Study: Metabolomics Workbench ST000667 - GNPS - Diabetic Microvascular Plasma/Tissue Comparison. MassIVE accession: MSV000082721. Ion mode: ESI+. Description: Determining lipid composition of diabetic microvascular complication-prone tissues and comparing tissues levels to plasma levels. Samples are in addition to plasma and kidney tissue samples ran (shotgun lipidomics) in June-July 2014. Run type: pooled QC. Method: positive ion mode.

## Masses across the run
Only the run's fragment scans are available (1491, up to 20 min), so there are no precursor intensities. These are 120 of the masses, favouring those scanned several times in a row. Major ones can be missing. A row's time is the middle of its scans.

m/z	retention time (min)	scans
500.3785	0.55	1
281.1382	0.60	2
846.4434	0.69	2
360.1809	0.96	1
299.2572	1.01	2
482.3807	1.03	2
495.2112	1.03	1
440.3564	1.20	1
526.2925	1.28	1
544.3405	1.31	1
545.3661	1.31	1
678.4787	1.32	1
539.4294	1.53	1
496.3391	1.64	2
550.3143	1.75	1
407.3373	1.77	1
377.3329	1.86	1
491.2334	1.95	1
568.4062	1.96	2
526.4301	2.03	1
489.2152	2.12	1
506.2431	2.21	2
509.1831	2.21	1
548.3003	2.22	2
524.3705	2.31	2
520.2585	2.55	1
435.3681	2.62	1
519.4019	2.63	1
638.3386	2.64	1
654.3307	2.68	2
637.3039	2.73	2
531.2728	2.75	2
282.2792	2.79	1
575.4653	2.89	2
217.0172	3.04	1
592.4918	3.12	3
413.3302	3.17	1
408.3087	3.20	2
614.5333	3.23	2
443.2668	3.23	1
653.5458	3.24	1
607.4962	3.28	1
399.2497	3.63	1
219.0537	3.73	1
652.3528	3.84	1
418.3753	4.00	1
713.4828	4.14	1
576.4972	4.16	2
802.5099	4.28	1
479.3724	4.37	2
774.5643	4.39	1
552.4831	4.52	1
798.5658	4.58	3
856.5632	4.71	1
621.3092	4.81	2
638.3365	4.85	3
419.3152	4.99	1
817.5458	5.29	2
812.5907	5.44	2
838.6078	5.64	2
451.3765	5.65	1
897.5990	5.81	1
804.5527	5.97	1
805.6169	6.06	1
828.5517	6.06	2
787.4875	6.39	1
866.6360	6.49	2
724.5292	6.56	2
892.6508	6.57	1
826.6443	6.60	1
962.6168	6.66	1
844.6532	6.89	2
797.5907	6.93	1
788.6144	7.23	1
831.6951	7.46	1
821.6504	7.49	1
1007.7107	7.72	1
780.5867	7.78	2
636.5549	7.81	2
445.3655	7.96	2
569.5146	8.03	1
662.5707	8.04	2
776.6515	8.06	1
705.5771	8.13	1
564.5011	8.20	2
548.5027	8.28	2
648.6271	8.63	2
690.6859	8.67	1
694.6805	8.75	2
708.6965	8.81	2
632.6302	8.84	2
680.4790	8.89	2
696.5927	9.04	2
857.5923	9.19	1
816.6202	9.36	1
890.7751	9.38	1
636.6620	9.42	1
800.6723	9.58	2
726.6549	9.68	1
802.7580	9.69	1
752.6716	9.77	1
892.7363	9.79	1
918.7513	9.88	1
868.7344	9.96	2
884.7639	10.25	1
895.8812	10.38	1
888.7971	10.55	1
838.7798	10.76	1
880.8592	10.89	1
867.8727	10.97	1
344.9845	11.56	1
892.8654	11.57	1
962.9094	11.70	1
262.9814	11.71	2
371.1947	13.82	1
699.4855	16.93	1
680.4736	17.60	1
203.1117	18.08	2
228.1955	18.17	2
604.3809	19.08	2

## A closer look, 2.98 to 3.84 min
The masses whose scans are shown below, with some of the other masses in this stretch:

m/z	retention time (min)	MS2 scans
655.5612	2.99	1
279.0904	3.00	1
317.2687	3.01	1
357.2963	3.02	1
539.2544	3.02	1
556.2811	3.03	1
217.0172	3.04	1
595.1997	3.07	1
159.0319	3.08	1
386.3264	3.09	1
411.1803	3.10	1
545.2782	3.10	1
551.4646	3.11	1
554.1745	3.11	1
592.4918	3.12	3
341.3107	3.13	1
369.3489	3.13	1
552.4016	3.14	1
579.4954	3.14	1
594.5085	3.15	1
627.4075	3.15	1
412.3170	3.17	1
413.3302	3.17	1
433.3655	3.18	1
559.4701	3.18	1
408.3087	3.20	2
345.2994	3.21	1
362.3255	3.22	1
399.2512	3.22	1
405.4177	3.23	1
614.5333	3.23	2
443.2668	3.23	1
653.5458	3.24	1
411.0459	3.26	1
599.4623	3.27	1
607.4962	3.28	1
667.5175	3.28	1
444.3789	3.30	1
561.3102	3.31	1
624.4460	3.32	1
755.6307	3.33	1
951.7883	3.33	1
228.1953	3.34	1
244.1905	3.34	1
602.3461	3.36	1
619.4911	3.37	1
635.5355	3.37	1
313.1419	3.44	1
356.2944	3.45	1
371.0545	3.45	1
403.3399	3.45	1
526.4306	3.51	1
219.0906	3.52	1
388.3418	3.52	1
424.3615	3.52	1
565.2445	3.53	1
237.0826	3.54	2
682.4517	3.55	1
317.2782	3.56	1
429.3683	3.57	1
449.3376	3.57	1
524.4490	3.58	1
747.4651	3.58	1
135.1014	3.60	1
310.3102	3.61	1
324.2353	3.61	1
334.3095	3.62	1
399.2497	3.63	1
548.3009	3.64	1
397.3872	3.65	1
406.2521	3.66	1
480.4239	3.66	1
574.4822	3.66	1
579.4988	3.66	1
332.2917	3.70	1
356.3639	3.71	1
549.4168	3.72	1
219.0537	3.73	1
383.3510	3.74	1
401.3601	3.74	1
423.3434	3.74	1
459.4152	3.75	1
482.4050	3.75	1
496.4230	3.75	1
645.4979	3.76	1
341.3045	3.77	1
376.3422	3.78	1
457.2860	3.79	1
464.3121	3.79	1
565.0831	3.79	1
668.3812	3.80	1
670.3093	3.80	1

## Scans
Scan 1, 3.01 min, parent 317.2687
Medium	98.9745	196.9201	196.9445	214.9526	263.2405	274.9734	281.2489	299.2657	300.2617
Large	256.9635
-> Tentative composition C18H37O4+. A better scan would help confirm this. Much of the strong signal is not assigned to this ion.

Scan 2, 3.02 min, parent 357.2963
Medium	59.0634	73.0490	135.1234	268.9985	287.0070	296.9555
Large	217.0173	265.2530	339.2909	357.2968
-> Not annotated.

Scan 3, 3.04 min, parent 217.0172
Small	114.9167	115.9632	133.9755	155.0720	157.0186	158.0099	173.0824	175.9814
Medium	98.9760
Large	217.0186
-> Likely metal adduct ion. (p = 0.62)

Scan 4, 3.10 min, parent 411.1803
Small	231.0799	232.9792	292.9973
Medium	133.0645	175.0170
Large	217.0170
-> Tentative formulas, best first: C25H23N4O2+ 0.14.

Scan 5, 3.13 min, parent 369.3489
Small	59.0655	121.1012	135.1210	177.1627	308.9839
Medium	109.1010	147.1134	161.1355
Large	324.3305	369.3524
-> Losses from the precursor: CH3NO to 324.3305. Small ions: 121.1012 C9H13+, 109.1010 C8H13+.

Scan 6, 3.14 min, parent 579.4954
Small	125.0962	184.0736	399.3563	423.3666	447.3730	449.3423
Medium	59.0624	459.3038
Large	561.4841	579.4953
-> Tentative composition C36H67O5+.

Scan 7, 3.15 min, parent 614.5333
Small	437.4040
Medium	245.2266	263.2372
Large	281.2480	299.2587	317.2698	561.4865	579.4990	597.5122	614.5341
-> Likely formula C36H68O6 ([M+NH4]+, ion C36H72NO6+). (p = 0.89).
Peaks: m/z 245.2266 C18H29+; m/z 263.2372 C18H31O+; m/z 281.2480 C18H33O2+; m/z 299.2587 C18H35O3+; m/z 317.2698 C18H37O4+; m/z 561.4865 C36H65O4+; m/z 579.4990 C36H67O5+; m/z 597.5122 C36H69O6+; m/z 614.5341 C36H72NO6+ precursor

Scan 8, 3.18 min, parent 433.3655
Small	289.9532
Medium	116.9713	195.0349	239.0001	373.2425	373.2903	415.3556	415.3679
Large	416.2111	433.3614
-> Losses from the precursor: H2O to 415.3556.

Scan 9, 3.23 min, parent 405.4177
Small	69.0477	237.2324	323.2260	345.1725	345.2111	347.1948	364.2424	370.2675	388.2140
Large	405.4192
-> No confident match or formula.

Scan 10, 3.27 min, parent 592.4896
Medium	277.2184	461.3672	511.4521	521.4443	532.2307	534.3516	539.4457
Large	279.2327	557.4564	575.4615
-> Likely formula C36H62O5 ([M+NH4]+, ion C36H66NO5+). (p = 0.87).
Peaks: m/z 277.2184 C18H29O2+; m/z 279.2327 C18H31O2+; m/z 461.3672 C29H49O4+; m/z 511.4521 C35H59O2+; m/z 521.4443 C32H59NO4+•; m/z 539.4457 C36H59O3+; m/z 557.4564 C36H61O4+

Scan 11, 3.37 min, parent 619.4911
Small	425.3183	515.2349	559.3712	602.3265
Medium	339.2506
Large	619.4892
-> Tentative composition C36H68NaO6+. A better scan would help confirm this. (p = 0.68).
Peaks: m/z 339.2506 C18H36NaO4+; m/z 619.4892 C36H68NaO6+ precursor

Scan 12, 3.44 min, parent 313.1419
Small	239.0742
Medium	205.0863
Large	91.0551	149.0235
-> [M+H]+ of C19H20O4; probably Benzyl butyl phthalate, CCCCOC(=O)c1ccccc1C(=O)OCc1ccccc1 or a near isomer. (p = 0.81). Likely class: Benzene and substituted derivatives.
Peaks: m/z 91.0551 C7H7+; m/z 149.0235 C8H5O3+; m/z 205.0863 C12H13O3+
Chance of each structure for C19H20O4 [M+H]+: Benzyl butyl phthalate, CCCCOC(=O)c1ccccc1C(=O)OCc1ccccc1 45%; something else 55%

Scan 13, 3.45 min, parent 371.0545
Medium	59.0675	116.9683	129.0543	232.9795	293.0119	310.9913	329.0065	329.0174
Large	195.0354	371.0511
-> Likely metal adduct ion. A better scan would help confirm this. (p = 0.73)

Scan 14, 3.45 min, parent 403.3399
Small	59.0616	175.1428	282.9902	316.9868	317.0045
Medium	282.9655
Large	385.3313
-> Losses from the precursor: H2O to 385.3313. Tentative formulas, best first: C23H47O5+ 0.85; C24H43N4O+ 0.13. Top candidate: [M+H]+ of C23H46O5.

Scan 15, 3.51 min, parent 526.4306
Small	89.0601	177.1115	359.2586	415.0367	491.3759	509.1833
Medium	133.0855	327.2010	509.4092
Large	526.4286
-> Tentative composition C27H60NO8+. (p = 0.54).
Peaks: m/z 327.2010 C14H31O8+; m/z 509.4092 C27H57O8+; m/z 526.4286 C27H60NO8+ precursor

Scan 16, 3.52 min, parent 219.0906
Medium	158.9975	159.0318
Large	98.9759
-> Likely metal adduct ion. (p = 0.71)

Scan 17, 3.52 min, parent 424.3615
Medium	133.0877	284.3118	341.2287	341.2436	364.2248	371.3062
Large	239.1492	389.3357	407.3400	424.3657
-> Tentative composition C22H50NO6+. (p = 0.73). Likely class: Organooxygen compounds.
Peaks: m/z 239.1492 C10H23O6+; m/z 407.3400 C22H47O6+; m/z 424.3657 C22H50NO6+ precursor

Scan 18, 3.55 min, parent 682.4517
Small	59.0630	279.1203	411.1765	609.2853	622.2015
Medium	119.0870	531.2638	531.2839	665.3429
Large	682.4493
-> Small ions: 119.0870 C9H11+.

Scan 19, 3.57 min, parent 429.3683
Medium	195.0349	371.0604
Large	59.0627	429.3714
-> The ion is C24H49N2O4+. This ion alone may not settle the call. Much of the strong signal is not assigned to this ion.

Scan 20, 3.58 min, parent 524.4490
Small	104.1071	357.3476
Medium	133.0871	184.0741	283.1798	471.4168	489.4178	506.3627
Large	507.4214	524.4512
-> Small ions: 133.0871 C6H13O3+, 104.1071 C5H14NO+. Often a marker: 133.0871 (polyethylene glycol unit); isomers are possible.

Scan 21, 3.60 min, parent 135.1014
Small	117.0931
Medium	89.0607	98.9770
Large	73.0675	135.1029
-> Tentative composition C6H15O3+. This spectrum alone may not be enough to confirm it. Much of the strong signal is not assigned to this ion.

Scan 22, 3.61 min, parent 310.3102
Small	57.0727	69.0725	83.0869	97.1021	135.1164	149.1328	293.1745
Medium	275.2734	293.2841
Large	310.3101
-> A weak lead: FA 20:1 amide, C20H39NO, [M+H]+. (p = 0.56).
Peaks: m/z 83.0869 C6H11+; m/z 97.1021 C7H13+; m/z 135.1164 C10H15+; m/z 149.1328 C11H17+; m/z 275.2734 C20H35+; m/z 293.2841 C20H37O+; m/z 310.3101 C20H40NO+ precursor

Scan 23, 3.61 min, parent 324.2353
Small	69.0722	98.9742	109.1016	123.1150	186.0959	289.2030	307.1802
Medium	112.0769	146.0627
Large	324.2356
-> Tentative formulas, best first: C19H34NOS+ 0.64. Top candidate: [M+H]+ of C19H33NOS. Assuming C19H34NOS+: peaks explained: 186.0959 C9H16NOS+, 146.0627 C6H12NOS+, 112.0769 C6H10NO+, 109.1016 C8H13+.

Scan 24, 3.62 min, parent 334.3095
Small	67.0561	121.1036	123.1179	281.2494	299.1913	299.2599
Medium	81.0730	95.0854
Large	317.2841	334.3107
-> The ion is C22H40NO+. A better scan would help confirm this. (p = 0.90).
Peaks: m/z 95.0854 C7H11+; m/z 123.1179 C9H15+; m/z 317.2841 C22H37O+; m/z 334.3107 C22H40NO+ precursor

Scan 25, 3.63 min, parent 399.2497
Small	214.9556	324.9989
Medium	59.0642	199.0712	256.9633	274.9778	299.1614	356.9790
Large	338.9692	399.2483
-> Tentative composition C18H40O7P+. A better scan would help confirm this.

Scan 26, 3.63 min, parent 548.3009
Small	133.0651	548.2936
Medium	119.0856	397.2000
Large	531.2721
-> Likely formula C33H38O6 ([M+NH4]+, ion C33H42NO6+). (p = 0.90).
Peaks: m/z 119.0856 C9H11+; m/z 133.0651 C9H9O+; m/z 397.2000 C24H29O5+; m/z 531.2721 C33H39O6+

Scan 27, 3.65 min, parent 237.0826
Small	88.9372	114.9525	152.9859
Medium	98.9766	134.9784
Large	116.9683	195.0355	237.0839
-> Likely inorganic or metal-containing ion. (p = 0.93)

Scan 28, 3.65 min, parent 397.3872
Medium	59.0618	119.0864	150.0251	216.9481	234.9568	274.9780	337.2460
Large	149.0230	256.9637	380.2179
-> Small ions: 119.0864 C9H11+.

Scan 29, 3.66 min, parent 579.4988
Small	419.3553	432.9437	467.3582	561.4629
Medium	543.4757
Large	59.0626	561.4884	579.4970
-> Tentative composition C36H67O5+. A better scan would help confirm this. (p = 0.66).
Peaks: m/z 419.3553 C27H47O3+; m/z 543.4757 C36H63O3+; m/z 561.4884 C36H65O4+; m/z 579.4970 C36H67O5+ precursor

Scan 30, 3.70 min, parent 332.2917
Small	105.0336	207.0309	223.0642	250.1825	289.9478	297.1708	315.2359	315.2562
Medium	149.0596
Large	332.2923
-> The ion is C20H39NNaO+. This ion alone may not settle the call.

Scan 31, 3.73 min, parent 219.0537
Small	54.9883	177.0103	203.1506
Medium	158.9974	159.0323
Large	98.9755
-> Likely metal adduct ion. (p = 0.60)

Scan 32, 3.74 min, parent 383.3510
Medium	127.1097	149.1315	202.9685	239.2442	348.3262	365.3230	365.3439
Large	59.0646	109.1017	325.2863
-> The ion is C24H47O3+.

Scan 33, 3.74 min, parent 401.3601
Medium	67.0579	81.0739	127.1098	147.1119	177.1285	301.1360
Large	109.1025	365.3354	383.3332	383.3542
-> Tentative composition C24H49O4+. A better scan would help confirm this.

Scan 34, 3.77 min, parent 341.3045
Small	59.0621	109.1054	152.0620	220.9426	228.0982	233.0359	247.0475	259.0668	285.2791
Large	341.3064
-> Tentative composition C21H41O3+. This ion alone may not settle the call.

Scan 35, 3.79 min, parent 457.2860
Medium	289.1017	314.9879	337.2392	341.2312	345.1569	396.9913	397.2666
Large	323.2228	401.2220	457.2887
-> Losses from the precursor: C2H4O2 to 397.2666.

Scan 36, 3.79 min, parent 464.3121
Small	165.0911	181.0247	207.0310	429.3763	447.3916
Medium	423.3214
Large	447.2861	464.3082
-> Losses from the precursor: NH3 to 447.2861. Tentative formulas, best first: C25H42N3O5+ 0.30.

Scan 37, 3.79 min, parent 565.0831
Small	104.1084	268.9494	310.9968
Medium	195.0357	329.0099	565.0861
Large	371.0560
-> Small ions: 104.1084 C5H14NO+. Tentative formulas, best first: C16H27N2O16P2+ 0.09.

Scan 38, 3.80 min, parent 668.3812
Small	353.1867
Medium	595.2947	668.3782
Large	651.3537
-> Tentative formulas, best first: C38H54NO9+ 0.52. Assuming C38H54NO9+: assigned ions: 651.3537 C38H51O9+, 595.2947 C34H43O9+.

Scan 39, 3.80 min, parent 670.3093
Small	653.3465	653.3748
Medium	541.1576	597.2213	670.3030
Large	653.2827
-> Losses from the precursor: NH3 to 653.2827. Tentative formulas, best first: C50H40NO+ 0.12; C36H45N3NaO8+ 0.10.

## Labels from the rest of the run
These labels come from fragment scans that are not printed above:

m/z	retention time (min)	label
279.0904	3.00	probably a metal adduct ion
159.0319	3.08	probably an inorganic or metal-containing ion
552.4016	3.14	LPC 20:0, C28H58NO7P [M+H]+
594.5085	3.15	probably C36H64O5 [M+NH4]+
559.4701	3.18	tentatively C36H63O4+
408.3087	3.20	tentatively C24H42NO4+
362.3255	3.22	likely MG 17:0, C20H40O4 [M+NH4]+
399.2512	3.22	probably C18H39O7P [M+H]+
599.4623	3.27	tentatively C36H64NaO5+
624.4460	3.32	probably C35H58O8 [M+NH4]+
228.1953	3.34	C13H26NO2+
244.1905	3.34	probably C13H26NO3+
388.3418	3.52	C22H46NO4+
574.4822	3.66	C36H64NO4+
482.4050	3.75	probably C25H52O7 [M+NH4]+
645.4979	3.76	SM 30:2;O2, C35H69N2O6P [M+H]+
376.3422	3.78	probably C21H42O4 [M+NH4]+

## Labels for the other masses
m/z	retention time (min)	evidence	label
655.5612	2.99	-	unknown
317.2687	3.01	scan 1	tentatively C18H37O4+ (the spectrum may be mixed)
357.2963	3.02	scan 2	unknown
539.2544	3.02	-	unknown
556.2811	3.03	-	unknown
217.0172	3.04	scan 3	probably a metal adduct ion
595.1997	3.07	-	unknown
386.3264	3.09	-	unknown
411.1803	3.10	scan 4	unknown
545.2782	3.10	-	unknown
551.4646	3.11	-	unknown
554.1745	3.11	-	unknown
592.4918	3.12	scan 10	probably C36H62O5 [M+NH4]+
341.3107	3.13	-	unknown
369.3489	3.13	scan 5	unknown
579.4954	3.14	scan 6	tentatively C36H67O5+
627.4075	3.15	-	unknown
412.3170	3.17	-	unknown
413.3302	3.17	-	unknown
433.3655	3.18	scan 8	unknown
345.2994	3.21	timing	probably [M+H]+ of the molecule that gives 362.3255 (likely MG 17:0)
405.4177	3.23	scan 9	unknown
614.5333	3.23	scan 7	probably C36H68O6 [M+NH4]+
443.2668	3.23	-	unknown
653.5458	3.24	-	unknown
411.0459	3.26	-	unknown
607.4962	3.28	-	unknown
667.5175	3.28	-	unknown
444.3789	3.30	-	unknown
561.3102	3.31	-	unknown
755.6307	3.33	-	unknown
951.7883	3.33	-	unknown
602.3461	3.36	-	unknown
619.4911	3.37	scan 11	tentatively C36H68NaO6+
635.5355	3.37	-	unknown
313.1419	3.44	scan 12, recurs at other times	likely Benzyl butyl phthalate or an isomer, C19H20O4 [M+H]+, usually a lab contaminant (perhaps background, or a peak's tail)
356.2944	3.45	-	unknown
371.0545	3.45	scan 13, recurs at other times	probably a metal adduct ion (perhaps background, or a peak's tail)
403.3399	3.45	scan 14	unknown
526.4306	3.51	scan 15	tentatively C27H60NO8+
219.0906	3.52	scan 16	probably a metal adduct ion
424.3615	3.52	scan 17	tentatively C22H50NO6+
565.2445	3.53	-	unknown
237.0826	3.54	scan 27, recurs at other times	probably an inorganic or metal-containing ion (perhaps background, or a peak's tail)
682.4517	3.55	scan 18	unknown
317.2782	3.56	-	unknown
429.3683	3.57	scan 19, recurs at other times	probably C24H49N2O4+ (the spectrum may be mixed) (perhaps background, or a peak's tail)
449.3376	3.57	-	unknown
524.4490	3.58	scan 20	unknown
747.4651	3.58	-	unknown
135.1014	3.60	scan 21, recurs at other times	tentatively C6H15O3+ (the spectrum may be mixed) (perhaps background, or a peak's tail)
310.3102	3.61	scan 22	tentatively FA 20:1 amide, C20H39NO [M+H]+
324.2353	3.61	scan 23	unknown
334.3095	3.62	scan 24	probably C22H40NO+
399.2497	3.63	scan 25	tentatively C18H40O7P+
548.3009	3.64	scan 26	probably C33H38O6 [M+NH4]+
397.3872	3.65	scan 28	unknown
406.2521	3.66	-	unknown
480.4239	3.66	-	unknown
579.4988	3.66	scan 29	tentatively C36H67O5+
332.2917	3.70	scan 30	probably C20H39NNaO+
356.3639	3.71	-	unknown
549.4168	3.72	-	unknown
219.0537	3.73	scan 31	probably a metal adduct ion
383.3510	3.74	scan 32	probably C24H47O3+
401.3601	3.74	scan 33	tentatively C24H49O4+
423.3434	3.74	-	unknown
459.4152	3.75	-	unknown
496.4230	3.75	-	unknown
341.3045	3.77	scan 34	tentatively C21H41O3+
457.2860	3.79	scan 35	unknown
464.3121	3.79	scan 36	unknown
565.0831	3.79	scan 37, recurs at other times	unknown (perhaps background, or a peak's tail)
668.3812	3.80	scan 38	unknown
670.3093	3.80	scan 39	unknown

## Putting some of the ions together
- At 3.22 min, 2 masses probably come from one molecule, likely MG 17:0 (C20H40O4): 362.3255 [M+NH4]+ and 345.2994 [M+H]+.